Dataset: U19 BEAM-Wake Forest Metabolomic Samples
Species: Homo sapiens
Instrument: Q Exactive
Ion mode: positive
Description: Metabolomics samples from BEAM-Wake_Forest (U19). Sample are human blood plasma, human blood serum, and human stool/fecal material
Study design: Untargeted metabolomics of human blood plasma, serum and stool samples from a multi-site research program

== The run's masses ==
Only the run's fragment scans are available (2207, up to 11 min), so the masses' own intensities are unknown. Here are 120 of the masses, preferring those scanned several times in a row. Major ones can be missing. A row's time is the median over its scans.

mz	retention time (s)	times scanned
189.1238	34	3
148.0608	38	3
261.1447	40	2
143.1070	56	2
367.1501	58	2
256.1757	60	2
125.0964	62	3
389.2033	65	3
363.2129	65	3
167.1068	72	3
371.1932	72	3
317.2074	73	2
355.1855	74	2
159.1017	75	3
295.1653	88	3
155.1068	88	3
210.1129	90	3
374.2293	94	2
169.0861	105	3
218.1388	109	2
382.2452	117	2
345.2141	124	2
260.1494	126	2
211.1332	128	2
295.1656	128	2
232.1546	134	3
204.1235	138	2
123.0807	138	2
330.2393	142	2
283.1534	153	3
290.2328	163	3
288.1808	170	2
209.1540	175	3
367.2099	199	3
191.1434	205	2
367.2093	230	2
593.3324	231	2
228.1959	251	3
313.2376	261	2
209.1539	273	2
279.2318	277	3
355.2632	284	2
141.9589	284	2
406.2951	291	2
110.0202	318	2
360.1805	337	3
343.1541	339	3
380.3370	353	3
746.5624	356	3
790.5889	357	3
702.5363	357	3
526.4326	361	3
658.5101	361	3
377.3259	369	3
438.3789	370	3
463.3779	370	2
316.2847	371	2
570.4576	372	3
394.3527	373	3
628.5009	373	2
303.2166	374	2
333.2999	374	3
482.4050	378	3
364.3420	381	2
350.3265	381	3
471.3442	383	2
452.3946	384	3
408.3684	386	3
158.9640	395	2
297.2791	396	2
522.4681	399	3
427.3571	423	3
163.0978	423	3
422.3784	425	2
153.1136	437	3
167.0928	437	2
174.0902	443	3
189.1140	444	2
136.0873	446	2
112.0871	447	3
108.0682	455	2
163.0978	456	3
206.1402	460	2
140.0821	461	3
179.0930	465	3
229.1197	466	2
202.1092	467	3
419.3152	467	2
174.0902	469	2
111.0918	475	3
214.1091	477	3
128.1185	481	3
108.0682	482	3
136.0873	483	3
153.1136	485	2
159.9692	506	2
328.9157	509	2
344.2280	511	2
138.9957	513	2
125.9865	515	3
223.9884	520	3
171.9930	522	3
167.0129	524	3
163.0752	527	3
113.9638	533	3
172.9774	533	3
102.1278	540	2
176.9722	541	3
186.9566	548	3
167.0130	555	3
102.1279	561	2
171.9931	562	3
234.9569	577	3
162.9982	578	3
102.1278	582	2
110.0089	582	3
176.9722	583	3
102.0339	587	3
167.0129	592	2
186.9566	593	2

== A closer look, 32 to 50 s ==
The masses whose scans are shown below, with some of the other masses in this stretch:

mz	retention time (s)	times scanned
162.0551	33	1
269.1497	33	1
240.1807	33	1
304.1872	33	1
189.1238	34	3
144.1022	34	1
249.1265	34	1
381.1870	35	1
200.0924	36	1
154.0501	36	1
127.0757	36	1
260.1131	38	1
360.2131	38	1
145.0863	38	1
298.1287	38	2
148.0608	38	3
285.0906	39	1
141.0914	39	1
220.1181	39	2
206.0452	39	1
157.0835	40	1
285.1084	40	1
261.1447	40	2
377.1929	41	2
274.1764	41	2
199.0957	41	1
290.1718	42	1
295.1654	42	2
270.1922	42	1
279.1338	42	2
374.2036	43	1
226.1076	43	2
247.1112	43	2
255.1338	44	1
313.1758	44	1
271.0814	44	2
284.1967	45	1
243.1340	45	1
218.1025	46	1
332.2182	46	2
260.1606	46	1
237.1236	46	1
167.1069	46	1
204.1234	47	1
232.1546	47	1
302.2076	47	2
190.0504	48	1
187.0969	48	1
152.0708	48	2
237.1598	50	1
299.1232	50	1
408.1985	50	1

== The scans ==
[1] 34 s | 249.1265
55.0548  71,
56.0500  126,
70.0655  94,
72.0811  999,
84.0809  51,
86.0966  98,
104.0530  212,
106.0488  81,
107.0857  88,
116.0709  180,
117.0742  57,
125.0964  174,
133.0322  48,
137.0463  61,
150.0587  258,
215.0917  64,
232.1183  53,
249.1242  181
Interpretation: Ion C10H21N2O3S+, likely [M+H]+ of C10H20N2O3S; structure open. (p = 0.94). Likely class: Carboxylic acids and derivatives.
Peaks: 249.1242 C10H21N2O3S+ precursor; 150.0587 C5H12NO2S+ (C5H9NO lost); 133.0322 C5H9O2S+; 125.0964 C8H13O+; 116.0709 C5H10NO2+; 107.0857 C8H11+; 104.0530 C4H10NS+; 86.0966 C5H12N+; 84.0809 C5H10N+; 72.0811 C4H10N+; 70.0655 C4H8N+; 56.0500 C3H6N+; 55.0548 C4H7+
Structure candidates for C10H20N2O3S [M+H]+, most likely first: met-val, CSCCC(N)C(=O)NC(C(=O)O)C(C)C (0.10); CSCCC(NC(=O)C(N)C(C)C)C(=O)O (0.05); not listed (0.85)

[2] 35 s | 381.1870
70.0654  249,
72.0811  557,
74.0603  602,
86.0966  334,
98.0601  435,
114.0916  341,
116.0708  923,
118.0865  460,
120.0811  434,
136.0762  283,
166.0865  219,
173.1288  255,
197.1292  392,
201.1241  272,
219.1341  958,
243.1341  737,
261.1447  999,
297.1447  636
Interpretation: Ion C15H29N2O9+, likely [M+H]+ of C15H28N2O9; structure open. (p = 0.84).
Peaks: 297.1447 C14H21N2O5+; 261.1447 C11H21N2O5+; 243.1341 C11H19N2O4+; 219.1341 C9H19N2O4+; 201.1241 C9H17N2O3+; 197.1292 C10H17N2O2+; 173.1288 C8H17N2O2+; 166.0865 C9H12NO2+; 136.0762 C8H10NO+; 120.0811 C8H10N+; 118.0865 C5H12NO2+; 116.0708 C5H10NO2+; 114.0916 C6H12NO+; 98.0601 C5H8NO+; 86.0966 C5H12N+; 74.0603 C3H8NO+; 72.0811 C4H10N+; 70.0654 C4H8N+

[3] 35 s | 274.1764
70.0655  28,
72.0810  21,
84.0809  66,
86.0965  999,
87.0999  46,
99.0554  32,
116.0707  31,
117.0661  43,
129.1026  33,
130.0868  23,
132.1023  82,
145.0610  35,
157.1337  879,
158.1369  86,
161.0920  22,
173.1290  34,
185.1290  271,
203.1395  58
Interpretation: Ion C12H24N3O4+, likely [M+H]+ of C12H23N3O4; structure open. (p = 0.97). Likely class: Polypeptides.
Peaks: 203.1395 C9H19N2O3+ (C3H5NO lost); 185.1290 C9H17N2O2+ (C3H7NO2 lost); 157.1337 C8H17N2O+; 132.1023 C6H14NO2+; 117.0661 C4H9N2O2+; 86.0965 C5H12N+; 84.0809 C5H10N+
Structure candidates for C12H23N3O4 [M+H]+, most likely first: Ile-Ala-Ala, CCC(C)C(N)C(=O)NC(C)C(=O)NC(C)C(=O)O (0.13); Leu-Ala-Ala, CC(C)CC(N)C(=O)NC(C)C(=O)NC(C)C(=O)O (0.07); Ala-Ile-Ala, CCC(C)C(NC(=O)C(C)N)C(=O)NC(C)C(=O)O (0.05); Ala-Leu-Ala, CC(C)CC(NC(=O)C(C)N)C(=O)NC(C)C(=O)O (0.03); not listed (0.72)

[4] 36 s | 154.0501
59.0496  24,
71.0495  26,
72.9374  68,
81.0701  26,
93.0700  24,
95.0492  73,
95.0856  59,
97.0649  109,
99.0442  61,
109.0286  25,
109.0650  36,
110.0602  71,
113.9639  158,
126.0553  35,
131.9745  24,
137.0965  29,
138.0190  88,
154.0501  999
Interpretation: Ion formula probably C7H8NO3+.

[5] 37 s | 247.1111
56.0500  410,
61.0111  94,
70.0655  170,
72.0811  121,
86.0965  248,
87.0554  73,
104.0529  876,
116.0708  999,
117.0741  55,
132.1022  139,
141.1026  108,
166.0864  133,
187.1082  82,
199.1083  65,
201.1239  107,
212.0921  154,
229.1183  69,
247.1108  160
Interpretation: Likely Methionylproline, CSCCC(N)C(=O)N1CCCC1C(=O)O or a close isomer (C10H18N2O3S, [M+H]+). (p = 0.73). Likely class: Carboxylic acids and derivatives.
Peaks: 247.1108 C10H19N2O3S+ precursor; 201.1239 C9H17N2O3+ (CH2S lost); 199.1083 C9H15N2O3+ (CH4S lost); 187.1082 C8H15N2O3+ (C2H4S lost); 166.0864 C9H12NO2+; 141.1026 C7H13N2O+; 132.1022 C6H14NO2+; 116.0708 C5H10NO2+; 104.0529 C4H10NS+; 87.0554 C3H7N2O+; 86.0965 C5H12N+; 72.0811 C4H10N+; 70.0655 C4H8N+; 61.0111 C2H5S+; 56.0500 C3H6N+

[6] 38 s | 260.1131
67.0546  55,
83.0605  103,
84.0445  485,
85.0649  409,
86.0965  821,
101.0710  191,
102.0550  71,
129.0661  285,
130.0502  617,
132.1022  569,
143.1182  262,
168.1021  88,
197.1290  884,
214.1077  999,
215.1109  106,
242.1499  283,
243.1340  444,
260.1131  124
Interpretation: Ion C11H18NO6+, likely [M+H]+ of C11H17NO6; structure open. (p = 0.94). Likely class: Carboxylic acids and derivatives.
Peaks: 260.1131 C11H18NO6+ precursor; 214.1077 C10H16NO4+ (CH2O2 lost); 168.1021 C9H14NO2+ (C2H4O4 lost); 132.1022 C6H14NO2+; 130.0502 C5H8NO3+; 102.0550 C4H8NO2+; 86.0965 C5H12N+; 85.0649 C5H9O+; 84.0445 C4H6NO+; 67.0546 C5H7+

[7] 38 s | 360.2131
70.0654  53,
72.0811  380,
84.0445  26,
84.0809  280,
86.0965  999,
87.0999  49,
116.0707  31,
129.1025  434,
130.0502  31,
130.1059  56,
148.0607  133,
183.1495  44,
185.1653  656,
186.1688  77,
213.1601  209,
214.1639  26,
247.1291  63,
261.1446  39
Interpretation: Ion C16H30N3O6+, likely [M+H]+ of C16H29N3O6; structure open. (p = 1.00). Likely class: Polypeptides.
Peaks: 247.1291 C10H19N2O5+; 213.1601 C11H21N2O2+; 185.1653 C10H21N2O+; 183.1495 C10H19N2O+; 148.0607 C5H10NO4+; 129.1025 C6H13N2O+; 86.0965 C5H12N+; 84.0809 C5H10N+; 72.0811 C4H10N+; 70.0654 C4H8N+
Structure candidates for C16H29N3O6 [M+H]+, most likely first: Val-Ile-Glu, CCC(C)C(NC(=O)C(N)C(C)C)C(=O)NC(CCC(=O)O)C(=O)O (0.06); Leu-Val-Glu, CC(C)CC(N)C(=O)NC(C(=O)NC(CCC(=O)O)C(=O)O)C(C)C (0.04); Ile-Val-Glu, CCC(C)C(N)C(=O)NC(C(=O)NC(CCC(=O)O)C(=O)O)C(C)C (0.04); not listed (0.86)

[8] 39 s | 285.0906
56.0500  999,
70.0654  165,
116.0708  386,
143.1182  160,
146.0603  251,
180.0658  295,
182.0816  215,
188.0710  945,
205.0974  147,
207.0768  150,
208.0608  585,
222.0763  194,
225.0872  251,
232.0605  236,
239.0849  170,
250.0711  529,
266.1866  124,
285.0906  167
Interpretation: Ion formula probably C12H17N2O4S+. (p = 0.65).
Peaks: 285.0906 C12H17N2O4S+ precursor; 239.0849 C11H15N2O2S+ (CH2O2 lost); 225.0872 C10H13N2O4+ (C2H4S lost); 222.0763 C11H12NO4+ (CH5NS lost); 208.0608 C10H10NO4+ (C2H7NS lost); 207.0768 C10H11N2O3+ (C2H6OS lost); 205.0974 C11H13N2O2+ (CH4O2S lost); 188.0710 C11H10NO2+; 182.0816 C9H12NO3+; 180.0658 C9H10NO3+; 146.0603 C9H8NO+; 116.0708 C5H10NO2+; 70.0654 C4H8N+; 56.0500 C3H6N+
Structure candidates for C12H16N2O4S [M+H]+, most likely first: cysteyltyrosine, NC(CS)C(=O)NC(Cc1ccc(O)cc1)C(=O)O (0.10); not listed (0.90)

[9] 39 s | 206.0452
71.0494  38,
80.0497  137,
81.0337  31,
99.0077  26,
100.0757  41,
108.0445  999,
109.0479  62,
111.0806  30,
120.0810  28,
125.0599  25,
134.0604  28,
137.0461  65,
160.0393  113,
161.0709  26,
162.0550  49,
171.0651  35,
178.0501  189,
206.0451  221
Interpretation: Ion formula probably C10H8NO4+. (p = 0.68).
Peaks: 206.0451 C10H8NO4+ precursor; 178.0501 C9H8NO3+ (CO lost); 162.0550 C9H8NO2+ (CO2 lost); 160.0393 C9H6NO2+ (CH2O2 lost); 108.0445 C6H6NO+ (C4H2O3 lost)
Structure candidates for C10H7NO4 [M+H]+, most likely first: N#CCC12C=CC(O1)C1C(=O)OC(=O)C12 (0.05); 7-amino-1,6-benzodioxocine-2,5-dione, Nc1cccc2c1OC(=O)C=CC(=O)O2 (0.05); not listed (0.90)

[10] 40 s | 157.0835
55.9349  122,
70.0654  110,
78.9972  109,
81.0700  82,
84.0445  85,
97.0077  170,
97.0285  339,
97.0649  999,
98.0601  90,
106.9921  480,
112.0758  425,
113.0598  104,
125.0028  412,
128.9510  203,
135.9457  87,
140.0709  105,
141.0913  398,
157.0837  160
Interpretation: Low-mass fragments fit 113.0598 C6H9O2+, 112.0758 C6H10NO+, 98.0601 C5H8NO+, 97.0285 C5H5O2+, 84.0445 C4H6NO+.

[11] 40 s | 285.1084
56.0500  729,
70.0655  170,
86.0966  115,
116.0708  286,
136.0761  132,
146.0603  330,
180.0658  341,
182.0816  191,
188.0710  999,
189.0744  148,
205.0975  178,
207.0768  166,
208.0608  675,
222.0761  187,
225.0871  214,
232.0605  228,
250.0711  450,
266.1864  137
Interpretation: Composition C12H17N2O6+; not identified further. (p = 0.95).
Peaks: 250.0711 C12H12NO5+ (H2O + NH3 lost); 232.0605 C12H10NO4+ (2 H2O + NH3 lost); 225.0871 C10H13N2O4+ (C2H4O2 lost); 222.0761 C11H12NO4+ (CH5NO2 lost); 208.0608 C10H10NO4+ (C2H7NO2 lost); 207.0768 C10H11N2O3+ (C2H6O3 lost); 205.0975 C11H13N2O2+ (CH4O4 lost); 188.0710 C11H10NO2+; 182.0816 C9H12NO3+; 180.0658 C9H10NO3+; 146.0603 C9H8NO+; 136.0761 C8H10NO+; 116.0708 C5H10NO2+; 86.0966 C5H12N+; 70.0655 C4H8N+; 56.0500 C3H6N+

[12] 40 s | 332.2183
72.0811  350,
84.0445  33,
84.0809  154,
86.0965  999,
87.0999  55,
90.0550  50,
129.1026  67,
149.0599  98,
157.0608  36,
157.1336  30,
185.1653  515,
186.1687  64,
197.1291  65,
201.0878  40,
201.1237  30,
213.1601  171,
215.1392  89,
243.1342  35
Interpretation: Ion C15H30N3O5+, likely [M+H]+ of C15H29N3O5; structure open. (p = 0.97).
Peaks: 215.1392 C10H19N2O3+; 213.1601 C11H21N2O2+; 201.0878 C8H13N2O4+; 197.1291 C10H17N2O2+; 185.1653 C10H21N2O+; 149.0599 C9H9O2+; 129.1026 C6H13N2O+; 90.0550 C3H8NO2+; 86.0965 C5H12N+; 84.0809 C5H10N+; 72.0811 C4H10N+
Structure candidates for C15H29N3O5 [M+H]+, most likely first: Leu-Val-Thr, CC(C)CC(N)C(=O)NC(C(=O)NC(C(=O)O)C(C)O)C(C)C (0.09); Ile-Val-Thr, CCC(C)C(N)C(=O)NC(C(=O)NC(C(=O)O)C(C)O)C(C)C (0.03); not listed (0.88)

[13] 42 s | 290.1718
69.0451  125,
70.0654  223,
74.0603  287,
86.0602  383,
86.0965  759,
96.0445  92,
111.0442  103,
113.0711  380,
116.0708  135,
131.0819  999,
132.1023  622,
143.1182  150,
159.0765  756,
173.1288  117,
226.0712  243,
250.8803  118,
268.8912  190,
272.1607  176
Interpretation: Ion C12H24N3O5+, likely [M+H]+ of C12H23N3O5; structure open. (p = 0.96). Likely class: Carboxylic acids and derivatives.
Peaks: 272.1607 C12H22N3O4+ (H2O lost); 173.1288 C8H17N2O2+; 159.0765 C6H11N2O3+; 143.1182 C7H15N2O+; 132.1023 C6H14NO2+; 131.0819 C5H11N2O2+; 116.0708 C5H10NO2+; 113.0711 C5H9N2O+; 111.0442 C6H7O2+; 96.0445 C5H6NO+; 86.0965 C5H12N+; 86.0602 C4H8NO+; 74.0603 C3H8NO+; 70.0654 C4H8N+; 69.0451 C3H5N2+
Structure candidates for C12H23N3O5 [M+H]+, most likely first: Gly-Thr-Leu, CC(C)CC(NC(=O)C(NC(=O)CN)C(C)O)C(=O)O (0.12); Ser-Ala-Leu, CC(C)CC(NC(=O)C(C)NC(=O)C(N)CO)C(=O)O (0.03); not listed (0.85)

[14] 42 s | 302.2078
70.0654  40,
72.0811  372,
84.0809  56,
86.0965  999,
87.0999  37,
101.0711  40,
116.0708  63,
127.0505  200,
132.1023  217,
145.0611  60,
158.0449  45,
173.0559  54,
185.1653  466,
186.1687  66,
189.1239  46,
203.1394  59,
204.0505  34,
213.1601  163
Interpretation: Ion C14H28N3O4+, likely [M+H]+ of C14H27N3O4; structure open. (p = 0.99). Likely class: Polypeptides.
Peaks: 213.1601 C11H21N2O2+ (C3H7NO2 lost); 203.1394 C9H19N2O3+ (C5H9NO lost); 189.1239 C8H17N2O3+; 185.1653 C10H21N2O+; 173.0559 C6H9N2O4+; 158.0449 C6H8NO4+; 145.0611 C5H9N2O3+; 132.1023 C6H14NO2+; 127.0505 C5H7N2O2+; 116.0708 C5H10NO2+; 101.0711 C4H9N2O+; 86.0965 C5H12N+; 84.0809 C5H10N+; 72.0811 C4H10N+; 70.0654 C4H8N+
Structure candidates for C14H27N3O4 [M+H]+, most likely first: Ile-Val-Ala, CCC(C)C(N)C(=O)NC(C(=O)NC(C)C(=O)O)C(C)C (0.06); Val-Ile-Ala, CCC(C)C(NC(=O)C(N)C(C)C)C(=O)NC(C)C(=O)O (0.04); not listed (0.90)

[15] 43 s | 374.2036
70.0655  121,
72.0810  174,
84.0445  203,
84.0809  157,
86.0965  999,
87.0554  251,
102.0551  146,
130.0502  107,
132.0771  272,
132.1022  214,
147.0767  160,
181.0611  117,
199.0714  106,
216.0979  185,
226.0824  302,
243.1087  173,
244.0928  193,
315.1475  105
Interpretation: Ion C15H28N5O6+, likely [M+H]+ of C15H27N5O6; structure open. (p = 0.95). Likely class: Polypeptides.
Peaks: 244.0928 C9H14N3O5+; 243.1087 C9H15N4O4+; 226.0824 C9H12N3O4+; 216.0979 C8H14N3O4+; 199.0714 C8H11N2O4+; 181.0611 C8H9N2O3+; 147.0767 C5H11N2O3+; 132.1022 C6H14NO2+; 132.0771 C4H10N3O2+; 130.0502 C5H8NO3+; 102.0551 C4H8NO2+; 87.0554 C3H7N2O+; 86.0965 C5H12N+; 84.0809 C5H10N+; 84.0445 C4H6NO+; 72.0810 C4H10N+; 70.0655 C4H8N+
Structure candidates for C15H27N5O6 [M+H]+, most likely first: Asn-Gln-Ile, CCC(C)C(NC(=O)C(CCC(N)=O)NC(=O)C(N)CC(N)=O)C(=O)O (0.08); Asn-Gln-Leu, CC(C)CC(NC(=O)C(CCC(N)=O)NC(=O)C(N)CC(N)=O)C(=O)O (0.07); not listed (0.85)

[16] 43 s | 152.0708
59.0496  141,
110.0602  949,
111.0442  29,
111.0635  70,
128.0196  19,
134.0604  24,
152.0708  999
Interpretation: Composition C8H10NO2+; not identified further. (p = 1.00). Likely class: Phenols.
Peaks: 152.0708 C8H10NO2+ precursor; 110.0602 C6H8NO+ (C2H2O lost); 59.0496 C3H7O+ (C5H3NO lost)

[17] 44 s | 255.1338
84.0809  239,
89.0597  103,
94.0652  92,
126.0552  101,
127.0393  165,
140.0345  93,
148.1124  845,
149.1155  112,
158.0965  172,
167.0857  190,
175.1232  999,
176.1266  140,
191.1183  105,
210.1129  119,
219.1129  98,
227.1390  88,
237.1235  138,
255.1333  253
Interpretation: [M+H]+ of C12H18N2O4; best candidate, uncertain: pyrraline, NC(CCCCn1c(C=O)ccc1CO)C(=O)O. (p = 0.53). Likely class: Carboxylic acids and derivatives.
Peaks: 255.1333 C12H19N2O4+ precursor; 237.1235 C12H17N2O3+ (H2O lost); 227.1390 C11H19N2O3+ (CO lost); 219.1129 C12H15N2O2+ (2 H2O lost); 210.1129 C11H16NO3+ (CH3NO lost); 191.1183 C11H15N2O+ (CH2O2 + H2O lost); 175.1232 C11H15N2+ (CH4O4 lost); 158.0965 C11H12N+; 148.1124 C10H14N+; 140.0345 C6H6NO3+; 127.0393 C6H7O3+; 126.0552 C6H8NO2+; 94.0652 C6H8N+; 89.0597 C4H9O2+; 84.0809 C5H10N+
Structure candidates for C12H18N2O4 [M+H]+, most likely first: pyrraline, NC(CCCCn1c(C=O)ccc1CO)C(=O)O (0.53); not listed (0.47)

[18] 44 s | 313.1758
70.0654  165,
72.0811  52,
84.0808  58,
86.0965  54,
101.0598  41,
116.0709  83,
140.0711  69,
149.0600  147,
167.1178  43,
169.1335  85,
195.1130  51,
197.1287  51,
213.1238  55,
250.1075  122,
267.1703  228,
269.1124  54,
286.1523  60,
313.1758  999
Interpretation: Ion C15H25N2O5+, likely [M+H]+ of C15H24N2O5; structure open. (p = 0.95).
Peaks: 313.1758 C15H25N2O5+ precursor; 286.1523 C13H22N2O5+•; 267.1703 C14H23N2O3+ (CH2O2 lost); 250.1075 C13H16NO4+; 213.1238 C10H17N2O3+; 197.1287 C10H17N2O2+; 195.1130 C10H15N2O2+; 169.1335 C9H17N2O+; 167.1178 C9H15N2O+; 149.0600 C9H9O2+; 140.0711 C7H10NO2+; 116.0709 C5H10NO2+; 101.0598 C5H9O2+; 86.0965 C5H12N+; 84.0808 C5H10N+; 72.0811 C4H10N+; 70.0654 C4H8N+
Structure candidates for C15H24N2O5 [M+H]+, most likely first: CC(C)(C)OC(=O)N1CCCC1C(=O)N1CCCC1C(=O)O (0.16); CC(C)C(=O)C(=O)N1CCCC1C(=O)NC(C(=O)O)C(C)C (in silico) (0.03); not listed (0.81)

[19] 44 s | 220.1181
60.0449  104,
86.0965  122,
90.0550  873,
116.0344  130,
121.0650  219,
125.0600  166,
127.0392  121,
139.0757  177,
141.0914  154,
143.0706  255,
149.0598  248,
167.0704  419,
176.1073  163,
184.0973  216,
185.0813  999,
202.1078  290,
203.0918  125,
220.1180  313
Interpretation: Ion C9H18NO5+, likely [M+H]+ of C9H17NO5; structure open. (p = 0.79).
Peaks: 220.1180 C9H18NO5+ precursor; 203.0918 C9H15O5+ (NH3 lost); 202.1078 C9H16NO4+ (H2O lost); 185.0813 C9H13O4+ (H2O + NH3 lost); 184.0973 C9H14NO3+ (2 H2O lost); 167.0704 C9H11O3+ (2 H2O + NH3 lost); 149.0598 C9H9O2+; 143.0706 C7H11O3+ (C2H7NO2 lost); 141.0914 C8H13O2+ (CH5NO3 lost); 139.0757 C8H11O2+; 127.0392 C6H7O3+; 125.0600 C7H9O2+; 121.0650 C8H9O+; 116.0344 C4H6NO3+; 90.0550 C3H8NO2+; 86.0965 C5H12N+; 60.0449 C2H6NO+
Structure candidates for C9H17NO5 [M+H]+, most likely first: pantothenic acid, CC(C)(CO)C(O)C(=O)NCCC(=O)O (0.28); not listed (0.72)

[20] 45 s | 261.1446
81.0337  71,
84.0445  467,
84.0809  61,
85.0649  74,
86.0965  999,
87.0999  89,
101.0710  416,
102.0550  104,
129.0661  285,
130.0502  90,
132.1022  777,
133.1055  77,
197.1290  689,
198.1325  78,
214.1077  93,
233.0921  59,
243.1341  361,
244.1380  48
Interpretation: Ion C11H21N2O5+, likely [M+H]+ of C11H20N2O5; structure open. (p = 0.98). Likely class: Carboxylic acids and derivatives.
Peaks: 243.1341 C11H19N2O4+ (H2O lost); 214.1077 C10H16NO4+ (CH5NO lost); 197.1290 C10H17N2O2+ (CH2O2 + H2O lost); 132.1022 C6H14NO2+; 130.0502 C5H8NO3+; 129.0661 C5H9N2O2+; 102.0550 C4H8NO2+; 101.0710 C4H9N2O+; 86.0965 C5H12N+; 85.0649 C5H9O+; 84.0809 C5H10N+; 84.0445 C4H6NO+; 81.0337 C5H5O+
Structure candidates for C11H20N2O5 [M+H]+, most likely first: Glu-Leu, CC(C)CC(NC(=O)C(N)CCC(=O)O)C(=O)O (0.19); glutamylisoleucine, CCC(C)C(NC(=O)C(N)CCC(=O)O)C(=O)O (0.10); not listed (0.71)

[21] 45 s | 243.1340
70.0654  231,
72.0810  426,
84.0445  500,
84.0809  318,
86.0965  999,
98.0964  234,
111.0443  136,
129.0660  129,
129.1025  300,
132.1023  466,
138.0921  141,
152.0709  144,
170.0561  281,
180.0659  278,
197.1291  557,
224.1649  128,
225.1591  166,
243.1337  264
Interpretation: Composition C11H19N2O4+; not identified further. (p = 1.00).
Peaks: 243.1337 C11H19N2O4+ precursor; 197.1291 C10H17N2O2+ (CH2O2 lost); 180.0659 C9H10NO3+; 152.0709 C8H10NO2+ (C3H9NO2 lost); 138.0921 C8H12NO+; 132.1023 C6H14NO2+; 129.1025 C6H13N2O+; 129.0660 C5H9N2O2+; 111.0443 C6H7O2+; 98.0964 C6H12N+; 86.0965 C5H12N+; 84.0809 C5H10N+; 84.0445 C4H6NO+; 72.0810 C4H10N+; 70.0654 C4H8N+

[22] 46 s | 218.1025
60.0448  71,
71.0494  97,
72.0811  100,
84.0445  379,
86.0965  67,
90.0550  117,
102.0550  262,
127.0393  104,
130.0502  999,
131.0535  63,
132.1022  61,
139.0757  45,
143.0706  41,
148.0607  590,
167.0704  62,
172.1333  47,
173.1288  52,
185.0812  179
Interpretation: Ion C9H16NO5+, likely [M+H]+ of C9H15NO5; structure open. (p = 0.94). Likely class: Carboxylic acids and derivatives.
Peaks: 148.0607 C5H10NO4+ (C4H6O lost); 143.0706 C7H11O3+ (C2H5NO2 lost); 139.0757 C8H11O2+ (CH5NO3 lost); 132.1022 C6H14NO2+ (C3H2O3 lost); 130.0502 C5H8NO3+ (C4H8O2 lost); 127.0393 C6H7O3+ (C3H9NO2 lost); 102.0550 C4H8NO2+; 90.0550 C3H8NO2+; 86.0965 C5H12N+; 84.0445 C4H6NO+; 72.0811 C4H10N+; 71.0494 C4H7O+; 60.0448 C2H6NO+
Structure candidates for C9H15NO5 [M+H]+, most likely first: 2-(butanoylamino)pentanedioic acid, CCCC(=O)NC(CCC(=O)O)C(=O)O (0.41); not listed (0.59)

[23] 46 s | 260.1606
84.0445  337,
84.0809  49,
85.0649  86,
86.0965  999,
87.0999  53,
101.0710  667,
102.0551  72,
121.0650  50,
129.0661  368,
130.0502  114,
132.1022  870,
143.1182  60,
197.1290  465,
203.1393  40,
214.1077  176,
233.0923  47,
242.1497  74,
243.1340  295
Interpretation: Level 3: related to the [M+H]+ ion of gamma-Glutamylleucine, CC(C)CC(NC(=O)CCC(N)C(=O)O)C(=O)O, with +HN -O (-0.9840 Da). (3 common, 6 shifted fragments) Formula C11H21N3O4, [M+H]+. The scaffold is a hypothesis.
Peaks: 243.1340 C11H19N2O4+ (NH3 lost); 242.1497 C11H20N3O3+ (H2O lost); 197.1290 C10H17N2O2+ (CH5NO2 lost); 132.1022 C6H14NO2+; 130.0502 C5H8NO3+; 129.0661 C5H9N2O2+; 102.0551 C4H8NO2+; 101.0710 C4H9N2O+; 86.0965 C5H12N+; 84.0445 C4H6NO+

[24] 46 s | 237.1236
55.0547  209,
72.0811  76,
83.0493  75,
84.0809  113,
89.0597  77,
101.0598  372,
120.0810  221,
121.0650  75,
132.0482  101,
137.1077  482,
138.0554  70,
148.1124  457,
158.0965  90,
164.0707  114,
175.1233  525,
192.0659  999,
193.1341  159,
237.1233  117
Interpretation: Comes out with scan 17, and the two masses fit one molecule, C12H18N2O4, as [M+H]+ there and [M+H-H2O]+ here. That would make the ion C12H17N2O3+.
Peaks: 237.1233 C12H17N2O3+ precursor; 193.1341 C11H17N2O+ (CO2 lost); 192.0659 C10H10NO3+ (C2H7N lost); 175.1233 C11H15N2+ (CH2O3 lost); 164.0707 C9H10NO2+ (C3H7NO lost); 158.0965 C11H12N+ (CH5NO3 lost); 148.1124 C10H14N+ (C2H3NO3 lost); 138.0554 C7H8NO2+ (C5H9NO lost); 137.1077 C8H13N2+; 121.0650 C8H9O+; 120.0810 C8H10N+; 101.0598 C5H9O2+; 84.0809 C5H10N+; 83.0493 C5H7O+; 72.0811 C4H10N+; 55.0547 C4H7+
Structure candidates for C12H18N2O4 [M+H-H2O]+, most likely first: pyrraline, NC(CCCCn1c(C=O)ccc1CO)C(=O)O (0.15); not listed (0.85)

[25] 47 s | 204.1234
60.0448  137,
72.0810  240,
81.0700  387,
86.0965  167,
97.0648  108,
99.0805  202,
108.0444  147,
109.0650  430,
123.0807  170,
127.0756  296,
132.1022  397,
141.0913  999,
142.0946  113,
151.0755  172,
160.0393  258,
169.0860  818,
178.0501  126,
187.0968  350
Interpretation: Composition C9H18NO4+; not identified further. (p = 1.00).
Peaks: 187.0968 C9H15O4+ (NH3 lost); 169.0860 C9H13O3+ (H2O + NH3 lost); 151.0755 C9H11O2+ (2 H2O + NH3 lost); 141.0913 C8H13O2+ (CH5NO2 lost); 127.0756 C7H11O2+ (C2H7NO2 lost); 123.0807 C8H11O+; 109.0650 C7H9O+; 99.0805 C6H11O+; 97.0648 C6H9O+; 81.0700 C6H9+

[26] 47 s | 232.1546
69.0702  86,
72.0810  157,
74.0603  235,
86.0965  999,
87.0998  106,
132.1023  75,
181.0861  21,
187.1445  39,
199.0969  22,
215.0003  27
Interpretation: Composition C11H22NO4+; not identified further. (p = 1.00).
Peaks: 132.1023 C6H14NO2+; 86.0965 C5H12N+; 74.0603 C3H8NO+; 72.0810 C4H10N+; 69.0702 C5H9+

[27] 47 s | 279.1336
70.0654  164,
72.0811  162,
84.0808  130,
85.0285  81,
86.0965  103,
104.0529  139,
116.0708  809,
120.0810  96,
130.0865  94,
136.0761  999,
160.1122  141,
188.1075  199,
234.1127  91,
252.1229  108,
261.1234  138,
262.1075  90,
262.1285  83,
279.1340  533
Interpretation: Formula C14H18N2O4, ion [M+H]+. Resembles tyrosyl-proline (NC(Cc1ccc(O)cc1)C(=O)N1CCCC1C(=O)O) but not peak for peak; possibly an isomer. Class: Organic acids and derivatives > Carboxylic acids and derivatives.
Peaks: 279.1340 C14H19N2O4+ precursor; 262.1075 C14H16NO4+ (NH3 lost); 234.1127 C13H16NO3+ (CH3NO lost); 136.0761 C8H10NO+; 120.0810 C8H10N+; 116.0708 C5H10NO2+; 86.0965 C5H12N+; 85.0285 C4H5O2+; 84.0808 C5H10N+; 72.0811 C4H10N+; 70.0654 C4H8N+

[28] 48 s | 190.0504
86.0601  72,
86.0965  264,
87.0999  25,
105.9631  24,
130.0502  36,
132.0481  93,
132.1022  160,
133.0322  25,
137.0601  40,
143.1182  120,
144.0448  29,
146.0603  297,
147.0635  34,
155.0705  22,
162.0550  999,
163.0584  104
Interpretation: Ion C10H8NO3+, likely [M+H]+ of C10H7NO3; structure open. (p = 0.95). Likely class: Quinolines and derivatives.
Peaks: 162.0550 C9H8NO2+ (CO lost); 146.0603 C9H8NO+ (CO2 lost)

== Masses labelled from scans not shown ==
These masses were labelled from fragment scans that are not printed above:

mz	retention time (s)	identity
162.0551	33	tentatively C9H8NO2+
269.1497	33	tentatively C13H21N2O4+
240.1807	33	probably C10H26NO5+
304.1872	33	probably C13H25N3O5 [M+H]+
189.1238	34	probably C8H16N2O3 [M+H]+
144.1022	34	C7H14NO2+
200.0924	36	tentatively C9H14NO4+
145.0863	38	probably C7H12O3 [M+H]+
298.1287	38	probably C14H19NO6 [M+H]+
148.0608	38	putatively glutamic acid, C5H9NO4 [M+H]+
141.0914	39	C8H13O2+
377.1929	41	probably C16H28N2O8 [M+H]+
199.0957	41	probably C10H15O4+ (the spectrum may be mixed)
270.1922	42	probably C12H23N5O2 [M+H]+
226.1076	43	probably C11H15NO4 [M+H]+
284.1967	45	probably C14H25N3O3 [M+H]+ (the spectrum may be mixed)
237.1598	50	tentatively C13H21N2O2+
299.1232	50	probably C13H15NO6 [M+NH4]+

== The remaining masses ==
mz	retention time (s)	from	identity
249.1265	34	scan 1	probably C10H20N2O3S [M+H]+
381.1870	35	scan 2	probably C15H28N2O9 [M+H]+
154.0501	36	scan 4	tentatively C7H8NO3+
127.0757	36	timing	probably [M+H-H2O]+ of the molecule that gives 145.0863 (C7H12O3)
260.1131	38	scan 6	probably C11H17NO6 [M+H]+
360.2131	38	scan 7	probably C16H29N3O6 [M+H]+
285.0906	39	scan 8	tentatively C12H17N2O4S+
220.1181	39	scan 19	probably C9H17NO5 [M+H]+
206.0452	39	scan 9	tentatively C10H8NO4+
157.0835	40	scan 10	unassigned
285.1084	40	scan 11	C12H17N2O6+
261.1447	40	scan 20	probably C11H20N2O5 [M+H]+
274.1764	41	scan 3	probably C12H23N3O4 [M+H]+
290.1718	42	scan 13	probably C12H23N3O5 [M+H]+
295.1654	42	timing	probably [M+H-H2O]+ of the molecule that gives 313.1758 (C15H24N2O5)
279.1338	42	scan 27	tentatively tyrosyl-proline or an isomer, C14H18N2O4 [M+H]+
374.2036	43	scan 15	probably C15H27N5O6 [M+H]+
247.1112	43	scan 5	likely Methionylproline or an isomer, C10H18N2O3S [M+H]+
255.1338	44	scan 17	tentatively pyrraline, C12H18N2O4 [M+H]+
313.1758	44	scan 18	probably C15H24N2O5 [M+H]+
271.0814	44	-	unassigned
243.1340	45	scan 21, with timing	probably [M+H-NH3]+ of the molecule that gives 260.1606 (C11H21N3O4)
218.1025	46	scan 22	probably C9H15NO5 [M+H]+
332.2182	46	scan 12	probably C15H29N3O5 [M+H]+
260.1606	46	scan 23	probably C11H21N3O4 [M+H]+
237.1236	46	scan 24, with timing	probably [M+H-H2O]+ of the molecule that gives 255.1338 (tentatively pyrraline)
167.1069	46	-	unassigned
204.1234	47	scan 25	C9H18NO4+
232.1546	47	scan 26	C11H22NO4+
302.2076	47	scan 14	probably C14H27N3O4 [M+H]+
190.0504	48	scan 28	probably C10H7NO3 [M+H]+
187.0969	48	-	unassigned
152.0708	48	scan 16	C8H10NO2+
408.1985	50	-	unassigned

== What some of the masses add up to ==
- At 38 s, 2 masses probably come from one molecule, C7H12O3: 145.0863 [M+H]+ and 127.0757 [M+H-H2O]+.
- At 44 s, 2 masses probably come from one molecule, tentatively pyrraline (C12H18N2O4): 255.1338 [M+H]+ and 237.1236 [M+H-H2O]+.
- At 44 s, 2 masses probably come from one molecule, C15H24N2O5: 313.1758 [M+H]+ and 295.1654 [M+H-H2O]+.
- At 46 s, 2 masses probably come from one molecule, C11H21N3O4: 260.1606 [M+H]+ and 243.1340 [M+H-NH3]+.